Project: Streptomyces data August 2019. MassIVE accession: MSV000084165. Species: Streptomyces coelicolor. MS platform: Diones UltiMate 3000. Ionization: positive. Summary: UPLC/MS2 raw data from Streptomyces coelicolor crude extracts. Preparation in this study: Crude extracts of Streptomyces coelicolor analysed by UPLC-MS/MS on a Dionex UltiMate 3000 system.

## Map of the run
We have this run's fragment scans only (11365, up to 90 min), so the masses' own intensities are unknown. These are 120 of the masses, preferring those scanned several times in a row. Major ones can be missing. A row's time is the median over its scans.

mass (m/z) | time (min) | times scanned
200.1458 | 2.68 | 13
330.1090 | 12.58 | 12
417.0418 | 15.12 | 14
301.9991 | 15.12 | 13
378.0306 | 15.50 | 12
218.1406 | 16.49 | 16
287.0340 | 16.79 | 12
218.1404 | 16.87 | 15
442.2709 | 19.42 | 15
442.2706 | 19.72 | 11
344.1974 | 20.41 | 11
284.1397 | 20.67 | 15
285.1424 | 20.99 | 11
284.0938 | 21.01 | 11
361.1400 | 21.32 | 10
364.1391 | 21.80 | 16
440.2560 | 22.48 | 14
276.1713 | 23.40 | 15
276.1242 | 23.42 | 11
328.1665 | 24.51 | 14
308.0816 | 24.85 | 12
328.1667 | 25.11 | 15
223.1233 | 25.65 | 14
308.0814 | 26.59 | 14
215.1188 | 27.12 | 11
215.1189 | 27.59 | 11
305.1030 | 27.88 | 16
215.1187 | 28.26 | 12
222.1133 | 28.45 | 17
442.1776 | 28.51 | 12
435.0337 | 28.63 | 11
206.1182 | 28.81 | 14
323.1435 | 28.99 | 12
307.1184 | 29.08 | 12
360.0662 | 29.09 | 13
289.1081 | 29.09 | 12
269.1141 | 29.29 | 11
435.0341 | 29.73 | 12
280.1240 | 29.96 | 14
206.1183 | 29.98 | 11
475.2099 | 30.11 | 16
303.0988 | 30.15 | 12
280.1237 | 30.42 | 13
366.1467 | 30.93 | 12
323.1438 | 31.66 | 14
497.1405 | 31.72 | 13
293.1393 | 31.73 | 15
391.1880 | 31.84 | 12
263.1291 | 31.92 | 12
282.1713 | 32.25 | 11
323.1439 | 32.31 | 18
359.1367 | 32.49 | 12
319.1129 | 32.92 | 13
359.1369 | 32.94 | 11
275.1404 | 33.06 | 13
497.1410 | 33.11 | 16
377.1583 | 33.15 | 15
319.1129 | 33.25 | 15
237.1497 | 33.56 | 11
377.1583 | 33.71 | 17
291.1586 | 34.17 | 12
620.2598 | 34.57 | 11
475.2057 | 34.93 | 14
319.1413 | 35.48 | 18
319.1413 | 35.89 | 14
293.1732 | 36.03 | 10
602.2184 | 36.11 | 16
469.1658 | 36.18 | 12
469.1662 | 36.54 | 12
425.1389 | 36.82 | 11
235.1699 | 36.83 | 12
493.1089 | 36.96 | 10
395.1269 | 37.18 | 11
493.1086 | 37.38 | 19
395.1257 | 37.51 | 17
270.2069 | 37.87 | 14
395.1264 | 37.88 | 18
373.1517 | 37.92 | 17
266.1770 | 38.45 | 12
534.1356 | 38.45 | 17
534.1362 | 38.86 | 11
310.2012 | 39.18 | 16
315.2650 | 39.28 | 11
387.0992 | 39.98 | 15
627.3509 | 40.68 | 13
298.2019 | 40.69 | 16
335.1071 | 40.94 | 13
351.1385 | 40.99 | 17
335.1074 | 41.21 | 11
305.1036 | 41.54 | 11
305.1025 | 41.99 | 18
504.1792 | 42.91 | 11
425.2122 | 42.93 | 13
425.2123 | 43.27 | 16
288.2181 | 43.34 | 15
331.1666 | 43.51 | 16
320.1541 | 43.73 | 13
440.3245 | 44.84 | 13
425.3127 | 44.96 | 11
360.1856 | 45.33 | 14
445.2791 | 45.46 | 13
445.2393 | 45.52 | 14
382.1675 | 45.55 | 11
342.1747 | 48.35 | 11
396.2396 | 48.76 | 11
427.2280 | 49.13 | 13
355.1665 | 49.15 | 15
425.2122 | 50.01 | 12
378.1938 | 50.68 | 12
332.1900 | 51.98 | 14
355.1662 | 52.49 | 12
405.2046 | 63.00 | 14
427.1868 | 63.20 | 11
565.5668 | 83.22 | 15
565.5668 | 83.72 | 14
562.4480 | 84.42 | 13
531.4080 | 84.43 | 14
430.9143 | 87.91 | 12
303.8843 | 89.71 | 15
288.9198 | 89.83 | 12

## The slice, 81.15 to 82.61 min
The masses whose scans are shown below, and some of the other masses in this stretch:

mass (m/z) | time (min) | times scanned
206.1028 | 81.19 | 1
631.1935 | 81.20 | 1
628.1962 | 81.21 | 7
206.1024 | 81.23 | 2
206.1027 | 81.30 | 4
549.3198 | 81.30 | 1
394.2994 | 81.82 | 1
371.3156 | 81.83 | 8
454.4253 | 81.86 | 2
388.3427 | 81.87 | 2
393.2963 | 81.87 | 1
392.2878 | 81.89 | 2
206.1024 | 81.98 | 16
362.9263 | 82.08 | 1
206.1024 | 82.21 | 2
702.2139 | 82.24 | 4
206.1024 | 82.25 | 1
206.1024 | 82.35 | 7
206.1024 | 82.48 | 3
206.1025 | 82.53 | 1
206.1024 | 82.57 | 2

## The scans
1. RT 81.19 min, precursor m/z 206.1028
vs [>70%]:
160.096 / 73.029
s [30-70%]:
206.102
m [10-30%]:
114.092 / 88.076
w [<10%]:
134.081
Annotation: Ion C8H16NO5+, likely [M+H]+ of C8H15NO5; structure open. Estimated probability 0.89.
Fragment ions:
73.029: C3H5O2+
88.076: C4H10NO+
114.092: C6H12NO+
134.081: C5H12NO3+
160.096: C7H14NO3+
206.102: C8H16NO5+ (precursor)
Chance of each structure for C8H15NO5 [M+H]+:
O=COCCN(CCO)CCOC=O (in silico) (12%)
not listed (88%)

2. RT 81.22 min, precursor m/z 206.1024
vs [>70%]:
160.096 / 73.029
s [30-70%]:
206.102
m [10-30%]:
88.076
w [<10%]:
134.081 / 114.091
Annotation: Ion C8H16NO5+, likely [M+H]+ of C8H15NO5; structure open. Estimated probability 0.89.
Fragment ions:
73.029: C3H5O2+
88.076: C4H10NO+
114.091: C6H12NO+
134.081: C5H12NO3+
160.096: C7H14NO3+
206.102: C8H16NO5+ (precursor)
Chance of each structure for C8H15NO5 [M+H]+:
O=COCCN(CCO)CCOC=O (in silico) (12%)
not listed (88%)

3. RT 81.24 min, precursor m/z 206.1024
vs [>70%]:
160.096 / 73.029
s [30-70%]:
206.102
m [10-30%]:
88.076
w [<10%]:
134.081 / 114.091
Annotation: Ion C8H16NO5+, likely [M+H]+ of C8H15NO5; structure open. Estimated probability 0.89. Likely class: Carboxylic acids and derivatives.
Fragment ions:
73.029: C3H5O2+
88.076: C4H10NO+
114.091: C6H12NO+
134.081: C5H12NO3+
160.096: C7H14NO3+
206.102: C8H16NO5+ (precursor)
Chance of each structure for C8H15NO5 [M+H]+:
O=COCCN(CCO)CCOC=O (in silico) (12%)
not listed (88%)

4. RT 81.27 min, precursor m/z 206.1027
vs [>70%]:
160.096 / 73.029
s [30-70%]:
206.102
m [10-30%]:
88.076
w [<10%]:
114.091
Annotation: Ion C8H16NO5+, likely [M+H]+ of C8H15NO5; structure open. Estimated probability 0.89.
Fragment ions:
73.029: C3H5O2+
88.076: C4H10NO+
114.091: C6H12NO+
160.096: C7H14NO3+
206.102: C8H16NO5+ (precursor)
Chance of each structure for C8H15NO5 [M+H]+:
O=COCCN(CCO)CCOC=O (in silico) (12%)
not listed (88%)

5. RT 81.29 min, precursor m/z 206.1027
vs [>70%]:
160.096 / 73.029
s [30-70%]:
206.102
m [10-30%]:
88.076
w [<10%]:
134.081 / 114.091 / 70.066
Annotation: Ion C8H16NO5+, likely [M+H]+ of C8H15NO5; structure open. Estimated probability 0.89.
Fragment ions:
70.066: C4H8N+
73.029: C3H5O2+
88.076: C4H10NO+
114.091: C6H12NO+
134.081: C5H12NO3+
160.096: C7H14NO3+
206.102: C8H16NO5+ (precursor)
Chance of each structure for C8H15NO5 [M+H]+:
O=COCCN(CCO)CCOC=O (in silico) (12%)
not listed (88%)

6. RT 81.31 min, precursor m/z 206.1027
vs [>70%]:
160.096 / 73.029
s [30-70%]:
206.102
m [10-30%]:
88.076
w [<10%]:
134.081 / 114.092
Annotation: Ion C8H16NO5+, likely [M+H]+ of C8H15NO5; structure open. Estimated probability 0.89. Likely class: Carboxylic acids and derivatives.
Fragment ions:
73.029: C3H5O2+
88.076: C4H10NO+
114.092: C6H12NO+
134.081: C5H12NO3+
160.096: C7H14NO3+
206.102: C8H16NO5+ (precursor)
Chance of each structure for C8H15NO5 [M+H]+:
O=COCCN(CCO)CCOC=O (in silico) (12%)
not listed (88%)

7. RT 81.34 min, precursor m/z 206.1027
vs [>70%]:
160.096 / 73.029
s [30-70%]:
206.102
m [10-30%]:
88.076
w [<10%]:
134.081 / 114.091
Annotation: Ion C8H16NO5+, likely [M+H]+ of C8H15NO5; structure open. Estimated probability 0.89.
Fragment ions:
73.029: C3H5O2+
88.076: C4H10NO+
114.091: C6H12NO+
134.081: C5H12NO3+
160.096: C7H14NO3+
206.102: C8H16NO5+ (precursor)
Chance of each structure for C8H15NO5 [M+H]+:
O=COCCN(CCO)CCOC=O (in silico) (12%)
not listed (88%)

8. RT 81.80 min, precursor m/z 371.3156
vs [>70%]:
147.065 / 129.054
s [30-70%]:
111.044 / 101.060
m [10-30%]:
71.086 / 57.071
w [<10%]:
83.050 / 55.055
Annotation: C22H42O4, seen as [M+H]+. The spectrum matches Di(2-ethylhexyl) adipate, C(CCC)C(CC)COC(=O)CCCCC(=O)OCC(CC)CCCC (MSI level 2).
Fragment ions:
55.055: C4H7+
57.071: C4H9+ (*CCCC)
71.086: C5H11+
83.050: C5H7O+
101.060: C5H9O2+
111.044: C6H7O2+
129.054: C6H9O3+
147.065: C6H11O4+

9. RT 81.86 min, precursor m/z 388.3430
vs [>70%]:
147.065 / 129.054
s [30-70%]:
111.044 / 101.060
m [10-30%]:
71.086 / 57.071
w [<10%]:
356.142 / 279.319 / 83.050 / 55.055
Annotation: Appears at about the same time as scan 8, and together they fit one molecule, C22H42O4, as [M+H]+ there and [M+NH4]+ here. Di(2-ethylhexyl) adipate, CCCCC(CC)COC(=O)CCCCC(=O)OCC(CC)CCCC; C22H42O4, [M+NH4]+. No standard was run. Estimated probability 0.92. Likely class: Fatty Acyls.
Fragment ions:
55.055: C4H7+
57.071: C4H9+ (*CCCC)
71.086: C5H11+
83.050: C5H7O+
101.060: C5H9O2+
111.044: C6H7O2+
129.054: C6H9O3+
147.065: C6H11O4+
Chance of each structure for C22H42O4 [M+NH4]+:
Di(2-ethylhexyl) adipate, CCCCC(CC)COC(=O)CCCCC(=O)OCC(CC)CCCC (92%)
not listed (8%)

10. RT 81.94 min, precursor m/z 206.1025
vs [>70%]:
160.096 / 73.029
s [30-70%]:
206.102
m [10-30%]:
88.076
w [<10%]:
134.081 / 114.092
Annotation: Ion C8H16NO5+, likely [M+H]+ of C8H15NO5; structure open. Estimated probability 0.89.
Fragment ions:
73.029: C3H5O2+
88.076: C4H10NO+
114.092: C6H12NO+
134.081: C5H12NO3+
160.096: C7H14NO3+
206.102: C8H16NO5+ (precursor)
Chance of each structure for C8H15NO5 [M+H]+:
O=COCCN(CCO)CCOC=O (in silico) (12%)
not listed (88%)

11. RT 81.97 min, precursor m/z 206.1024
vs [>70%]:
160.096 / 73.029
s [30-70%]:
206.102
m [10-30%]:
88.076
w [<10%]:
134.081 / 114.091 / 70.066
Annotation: Ion C8H16NO5+, likely [M+H]+ of C8H15NO5; structure open. Estimated probability 0.89. Likely class: Carboxylic acids and derivatives.
Fragment ions:
70.066: C4H8N+
73.029: C3H5O2+
88.076: C4H10NO+
114.091: C6H12NO+
134.081: C5H12NO3+
160.096: C7H14NO3+
206.102: C8H16NO5+ (precursor)
Chance of each structure for C8H15NO5 [M+H]+:
O=COCCN(CCO)CCOC=O (in silico) (12%)
not listed (88%)

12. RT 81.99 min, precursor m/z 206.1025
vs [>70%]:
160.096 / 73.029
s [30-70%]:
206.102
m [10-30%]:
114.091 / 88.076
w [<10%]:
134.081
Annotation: Ion C8H16NO5+, likely [M+H]+ of C8H15NO5; structure open. Estimated probability 0.89. Likely class: Carboxylic acids and derivatives.
Fragment ions:
73.029: C3H5O2+
88.076: C4H10NO+
114.091: C6H12NO+
134.081: C5H12NO3+
160.096: C7H14NO3+
206.102: C8H16NO5+ (precursor)
Chance of each structure for C8H15NO5 [M+H]+:
O=COCCN(CCO)CCOC=O (in silico) (12%)
not listed (88%)

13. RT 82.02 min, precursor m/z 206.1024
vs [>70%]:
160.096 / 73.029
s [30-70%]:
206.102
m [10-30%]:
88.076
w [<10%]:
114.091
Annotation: Ion C8H16NO5+, likely [M+H]+ of C8H15NO5; structure open. Estimated probability 0.89.
Fragment ions:
73.029: C3H5O2+
88.076: C4H10NO+
114.091: C6H12NO+
160.096: C7H14NO3+
206.102: C8H16NO5+ (precursor)
Chance of each structure for C8H15NO5 [M+H]+:
O=COCCN(CCO)CCOC=O (in silico) (12%)
not listed (88%)

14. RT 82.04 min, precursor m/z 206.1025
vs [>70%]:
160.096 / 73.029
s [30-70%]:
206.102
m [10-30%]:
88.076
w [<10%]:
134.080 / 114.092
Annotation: Ion C8H16NO5+, likely [M+H]+ of C8H15NO5; structure open. Estimated probability 0.89.
Fragment ions:
73.029: C3H5O2+
88.076: C4H10NO+
114.092: C6H12NO+
134.080: C5H12NO3+
160.096: C7H14NO3+
206.102: C8H16NO5+ (precursor)
Chance of each structure for C8H15NO5 [M+H]+:
O=COCCN(CCO)CCOC=O (in silico) (12%)
not listed (88%)

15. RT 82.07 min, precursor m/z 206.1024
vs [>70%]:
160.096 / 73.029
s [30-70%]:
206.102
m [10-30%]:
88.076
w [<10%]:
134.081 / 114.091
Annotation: Ion C8H16NO5+, likely [M+H]+ of C8H15NO5; structure open. Estimated probability 0.89.
Fragment ions:
73.029: C3H5O2+
88.076: C4H10NO+
114.091: C6H12NO+
134.081: C5H12NO3+
160.096: C7H14NO3+
206.102: C8H16NO5+ (precursor)
Chance of each structure for C8H15NO5 [M+H]+:
O=COCCN(CCO)CCOC=O (in silico) (12%)
not listed (88%)

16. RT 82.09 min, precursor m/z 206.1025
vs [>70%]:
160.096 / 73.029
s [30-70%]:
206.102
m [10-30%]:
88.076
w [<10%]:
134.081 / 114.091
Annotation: Ion C8H16NO5+, likely [M+H]+ of C8H15NO5; structure open. Estimated probability 0.89.
Fragment ions:
73.029: C3H5O2+
88.076: C4H10NO+
114.091: C6H12NO+
134.081: C5H12NO3+
160.096: C7H14NO3+
206.102: C8H16NO5+ (precursor)
Chance of each structure for C8H15NO5 [M+H]+:
O=COCCN(CCO)CCOC=O (in silico) (12%)
not listed (88%)

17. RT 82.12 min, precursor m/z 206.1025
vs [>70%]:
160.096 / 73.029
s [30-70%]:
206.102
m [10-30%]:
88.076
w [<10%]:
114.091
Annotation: Ion C8H16NO5+, likely [M+H]+ of C8H15NO5; structure open. Estimated probability 0.89.
Fragment ions:
73.029: C3H5O2+
88.076: C4H10NO+
114.091: C6H12NO+
160.096: C7H14NO3+
206.102: C8H16NO5+ (precursor)
Chance of each structure for C8H15NO5 [M+H]+:
O=COCCN(CCO)CCOC=O (in silico) (12%)
not listed (88%)

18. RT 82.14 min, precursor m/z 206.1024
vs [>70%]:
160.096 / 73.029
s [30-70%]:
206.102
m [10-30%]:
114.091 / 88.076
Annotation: Ion C8H16NO5+, likely [M+H]+ of C8H15NO5; structure open. Estimated probability 0.89.
Fragment ions:
73.029: C3H5O2+
88.076: C4H10NO+
114.091: C6H12NO+
160.096: C7H14NO3+
206.102: C8H16NO5+ (precursor)
Chance of each structure for C8H15NO5 [M+H]+:
O=COCCN(CCO)CCOC=O (in silico) (12%)
not listed (88%)

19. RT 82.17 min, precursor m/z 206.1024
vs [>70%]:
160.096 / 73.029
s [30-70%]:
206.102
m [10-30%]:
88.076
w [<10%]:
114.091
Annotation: Ion C8H16NO5+, likely [M+H]+ of C8H15NO5; structure open. Estimated probability 0.89.
Fragment ions:
73.029: C3H5O2+
88.076: C4H10NO+
114.091: C6H12NO+
160.096: C7H14NO3+
206.102: C8H16NO5+ (precursor)
Chance of each structure for C8H15NO5 [M+H]+:
O=COCCN(CCO)CCOC=O (in silico) (12%)
not listed (88%)

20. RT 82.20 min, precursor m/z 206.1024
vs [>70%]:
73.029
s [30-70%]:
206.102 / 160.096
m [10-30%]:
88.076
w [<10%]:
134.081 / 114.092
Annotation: Ion C8H16NO5+, likely [M+H]+ of C8H15NO5; structure open. Estimated probability 0.89. Likely class: Carboxylic acids and derivatives.
Fragment ions:
73.029: C3H5O2+
88.076: C4H10NO+
114.092: C6H12NO+
134.081: C5H12NO3+
160.096: C7H14NO3+
206.102: C8H16NO5+ (precursor)
Chance of each structure for C8H15NO5 [M+H]+:
O=COCCN(CCO)CCOC=O (in silico) (12%)
not listed (88%)

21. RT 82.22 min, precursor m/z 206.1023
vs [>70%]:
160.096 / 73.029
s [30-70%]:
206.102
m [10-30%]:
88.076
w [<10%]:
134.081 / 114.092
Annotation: Ion C8H16NO5+, likely [M+H]+ of C8H15NO5; structure open. Estimated probability 0.89.
Fragment ions:
73.029: C3H5O2+
88.076: C4H10NO+
114.092: C6H12NO+
134.081: C5H12NO3+
160.096: C7H14NO3+
206.102: C8H16NO5+ (precursor)
Chance of each structure for C8H15NO5 [M+H]+:
O=COCCN(CCO)CCOC=O (in silico) (12%)
not listed (88%)

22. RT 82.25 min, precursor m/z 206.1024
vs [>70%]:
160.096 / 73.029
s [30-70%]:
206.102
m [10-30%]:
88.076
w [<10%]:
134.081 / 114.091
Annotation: Ion C8H16NO5+, likely [M+H]+ of C8H15NO5; structure open. Estimated probability 0.88.
Fragment ions:
73.029: C3H5O2+
88.076: C4H10NO+
114.091: C6H12NO+
134.081: C5H12NO3+
160.096: C7H14NO3+
206.102: C8H16NO5+ (precursor)
Chance of each structure for C8H15NO5 [M+H]+:
O=COCCN(CCO)CCOC=O (in silico) (12%)
not listed (88%)

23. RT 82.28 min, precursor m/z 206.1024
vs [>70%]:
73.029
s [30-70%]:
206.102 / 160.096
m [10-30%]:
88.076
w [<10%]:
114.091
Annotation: Ion C8H16NO5+, likely [M+H]+ of C8H15NO5; structure open. Estimated probability 0.89.
Fragment ions:
73.029: C3H5O2+
88.076: C4H10NO+
114.091: C6H12NO+
160.096: C7H14NO3+
206.102: C8H16NO5+ (precursor)
Chance of each structure for C8H15NO5 [M+H]+:
O=COCCN(CCO)CCOC=O (in silico) (12%)
not listed (88%)

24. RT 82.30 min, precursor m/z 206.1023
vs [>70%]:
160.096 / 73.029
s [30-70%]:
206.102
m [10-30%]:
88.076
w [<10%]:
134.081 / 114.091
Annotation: Ion C8H16NO5+, likely [M+H]+ of C8H15NO5; structure open. Estimated probability 0.89. Likely class: Carboxylic acids and derivatives.
Fragment ions:
73.029: C3H5O2+
88.076: C4H10NO+
114.091: C6H12NO+
134.081: C5H12NO3+
160.096: C7H14NO3+
206.102: C8H16NO5+ (precursor)
Chance of each structure for C8H15NO5 [M+H]+:
O=COCCN(CCO)CCOC=O (in silico) (12%)
not listed (88%)

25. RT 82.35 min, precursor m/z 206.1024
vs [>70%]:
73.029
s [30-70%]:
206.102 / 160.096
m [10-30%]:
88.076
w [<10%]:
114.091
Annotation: Ion C8H16NO5+, likely [M+H]+ of C8H15NO5; structure open. Estimated probability 0.89.
Fragment ions:
73.029: C3H5O2+
88.076: C4H10NO+
114.091: C6H12NO+
160.096: C7H14NO3+
206.102: C8H16NO5+ (precursor)
Chance of each structure for C8H15NO5 [M+H]+:
O=COCCN(CCO)CCOC=O (in silico) (12%)
not listed (88%)

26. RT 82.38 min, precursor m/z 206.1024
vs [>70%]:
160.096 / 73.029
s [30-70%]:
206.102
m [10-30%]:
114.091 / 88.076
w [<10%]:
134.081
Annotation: Ion C8H16NO5+, likely [M+H]+ of C8H15NO5; structure open. Estimated probability 0.89.
Fragment ions:
73.029: C3H5O2+
88.076: C4H10NO+
114.091: C6H12NO+
134.081: C5H12NO3+
160.096: C7H14NO3+
206.102: C8H16NO5+ (precursor)
Chance of each structure for C8H15NO5 [M+H]+:
O=COCCN(CCO)CCOC=O (in silico) (12%)
not listed (88%)

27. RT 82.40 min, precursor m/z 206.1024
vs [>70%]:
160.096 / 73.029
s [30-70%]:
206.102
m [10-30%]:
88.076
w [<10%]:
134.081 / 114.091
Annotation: Ion C8H16NO5+, likely [M+H]+ of C8H15NO5; structure open. Estimated probability 0.89. Likely class: Carboxylic acids and derivatives.
Fragment ions:
73.029: C3H5O2+
88.076: C4H10NO+
114.091: C6H12NO+
134.081: C5H12NO3+
160.096: C7H14NO3+
206.102: C8H16NO5+ (precursor)
Chance of each structure for C8H15NO5 [M+H]+:
O=COCCN(CCO)CCOC=O (in silico) (12%)
not listed (88%)

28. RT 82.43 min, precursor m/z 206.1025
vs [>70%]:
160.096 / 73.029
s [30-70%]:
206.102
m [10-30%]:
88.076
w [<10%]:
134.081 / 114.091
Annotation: Ion C8H16NO5+, likely [M+H]+ of C8H15NO5; structure open. Estimated probability 0.89.
Fragment ions:
73.029: C3H5O2+
88.076: C4H10NO+
114.091: C6H12NO+
134.081: C5H12NO3+
160.096: C7H14NO3+
206.102: C8H16NO5+ (precursor)
Chance of each structure for C8H15NO5 [M+H]+:
O=COCCN(CCO)CCOC=O (in silico) (12%)
not listed (88%)

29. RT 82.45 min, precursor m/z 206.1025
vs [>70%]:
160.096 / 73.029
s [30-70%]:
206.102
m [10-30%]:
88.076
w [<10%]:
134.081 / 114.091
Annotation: Ion C8H16NO5+, likely [M+H]+ of C8H15NO5; structure open. Estimated probability 0.89.
Fragment ions:
73.029: C3H5O2+
88.076: C4H10NO+
114.091: C6H12NO+
134.081: C5H12NO3+
160.096: C7H14NO3+
206.102: C8H16NO5+ (precursor)
Chance of each structure for C8H15NO5 [M+H]+:
O=COCCN(CCO)CCOC=O (in silico) (12%)
not listed (88%)

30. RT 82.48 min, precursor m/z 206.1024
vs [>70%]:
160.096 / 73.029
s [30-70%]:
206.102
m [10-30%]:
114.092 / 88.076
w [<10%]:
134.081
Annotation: Ion C8H16NO5+, likely [M+H]+ of C8H15NO5; structure open. Estimated probability 0.89.
Fragment ions:
73.029: C3H5O2+
88.076: C4H10NO+
114.092: C6H12NO+
134.081: C5H12NO3+
160.096: C7H14NO3+
206.102: C8H16NO5+ (precursor)
Chance of each structure for C8H15NO5 [M+H]+:
O=COCCN(CCO)CCOC=O (in silico) (12%)
not listed (88%)

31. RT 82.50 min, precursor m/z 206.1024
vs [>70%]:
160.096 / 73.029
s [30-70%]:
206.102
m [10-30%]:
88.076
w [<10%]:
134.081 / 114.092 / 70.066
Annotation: Ion C8H16NO5+, likely [M+H]+ of C8H15NO5; structure open. Estimated probability 0.89.
Fragment ions:
70.066: C4H8N+
73.029: C3H5O2+
88.076: C4H10NO+
114.092: C6H12NO+
134.081: C5H12NO3+
160.096: C7H14NO3+
206.102: C8H16NO5+ (precursor)
Chance of each structure for C8H15NO5 [M+H]+:
O=COCCN(CCO)CCOC=O (in silico) (12%)
not listed (88%)

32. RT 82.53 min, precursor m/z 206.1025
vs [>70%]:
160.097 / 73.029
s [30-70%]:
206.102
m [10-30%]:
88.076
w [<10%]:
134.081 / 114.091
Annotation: Ion C8H16NO5+, likely [M+H]+ of C8H15NO5; structure open. Estimated probability 0.89. Likely class: Carboxylic acids and derivatives.
Fragment ions:
73.029: C3H5O2+
88.076: C4H10NO+
114.091: C6H12NO+
134.081: C5H12NO3+
160.097: C7H14NO3+
206.102: C8H16NO5+ (precursor)
Chance of each structure for C8H15NO5 [M+H]+:
O=COCCN(CCO)CCOC=O (in silico) (12%)
not listed (88%)

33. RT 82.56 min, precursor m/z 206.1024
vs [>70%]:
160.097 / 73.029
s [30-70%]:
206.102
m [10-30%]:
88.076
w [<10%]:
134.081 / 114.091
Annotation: Ion C8H16NO5+, likely [M+H]+ of C8H15NO5; structure open. Estimated probability 0.89. Likely class: Carboxylic acids and derivatives.
Fragment ions:
73.029: C3H5O2+
88.076: C4H10NO+
114.091: C6H12NO+
134.081: C5H12NO3+
160.097: C7H14NO3+
206.102: C8H16NO5+ (precursor)
Chance of each structure for C8H15NO5 [M+H]+:
O=COCCN(CCO)CCOC=O (in silico) (12%)
not listed (88%)

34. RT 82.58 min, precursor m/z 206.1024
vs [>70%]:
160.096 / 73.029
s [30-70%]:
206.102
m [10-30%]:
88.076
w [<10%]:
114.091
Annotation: Ion C8H16NO5+, likely [M+H]+ of C8H15NO5; structure open. Estimated probability 0.89.
Fragment ions:
73.029: C3H5O2+
88.076: C4H10NO+
114.091: C6H12NO+
160.096: C7H14NO3+
206.102: C8H16NO5+ (precursor)
Chance of each structure for C8H15NO5 [M+H]+:
O=COCCN(CCO)CCOC=O (in silico) (12%)
not listed (88%)

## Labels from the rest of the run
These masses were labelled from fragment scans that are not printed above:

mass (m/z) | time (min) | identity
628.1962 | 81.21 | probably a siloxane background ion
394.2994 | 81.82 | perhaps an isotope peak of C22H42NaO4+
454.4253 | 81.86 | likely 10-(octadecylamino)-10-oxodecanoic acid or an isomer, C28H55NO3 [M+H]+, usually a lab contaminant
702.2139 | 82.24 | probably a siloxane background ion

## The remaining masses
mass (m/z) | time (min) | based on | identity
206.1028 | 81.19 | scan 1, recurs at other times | probably C8H15NO5 [M+H]+ (perhaps background, or a peak's tail)
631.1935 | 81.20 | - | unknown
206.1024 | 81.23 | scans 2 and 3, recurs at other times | probably C8H15NO5 [M+H]+ (perhaps background, or a peak's tail)
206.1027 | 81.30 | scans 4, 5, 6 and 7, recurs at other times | probably C8H15NO5 [M+H]+ (perhaps background, or a peak's tail)
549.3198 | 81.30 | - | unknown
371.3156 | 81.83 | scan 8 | putatively Di(2-ethylhexyl) adipate, C22H42O4 [M+H]+, usually a lab contaminant
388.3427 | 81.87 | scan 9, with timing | probably [M+NH4]+ of the molecule that gives 371.3156 (putatively Di(2-ethylhexyl) adipate), usually a lab contaminant
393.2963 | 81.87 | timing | probably [M+Na]+ of the molecule that gives 371.3156 (putatively Di(2-ethylhexyl) adipate), usually a lab contaminant
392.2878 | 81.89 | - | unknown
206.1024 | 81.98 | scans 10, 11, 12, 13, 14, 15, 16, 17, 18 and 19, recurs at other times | probably C8H15NO5 [M+H]+ (perhaps background, or a peak's tail)
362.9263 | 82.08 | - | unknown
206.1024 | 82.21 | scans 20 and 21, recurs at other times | probably C8H15NO5 [M+H]+ (perhaps background, or a peak's tail)
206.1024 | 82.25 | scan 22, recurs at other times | probably C8H15NO5 [M+H]+ (perhaps background, or a peak's tail)
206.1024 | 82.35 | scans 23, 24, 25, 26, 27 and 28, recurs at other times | probably C8H15NO5 [M+H]+ (perhaps background, or a peak's tail)
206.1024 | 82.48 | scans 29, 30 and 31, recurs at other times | probably C8H15NO5 [M+H]+ (perhaps background, or a peak's tail)
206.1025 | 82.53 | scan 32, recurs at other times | probably C8H15NO5 [M+H]+ (perhaps background, or a peak's tail)
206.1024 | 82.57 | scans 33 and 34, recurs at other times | probably C8H15NO5 [M+H]+ (perhaps background, or a peak's tail)

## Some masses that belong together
- At 81.83 min, 3 masses probably come from one molecule, putatively Di(2-ethylhexyl) adipate (C22H42O4), usually a lab contaminant: 371.3156 [M+H]+, 393.2963 [M+Na]+ and 388.3427 [M+NH4]+.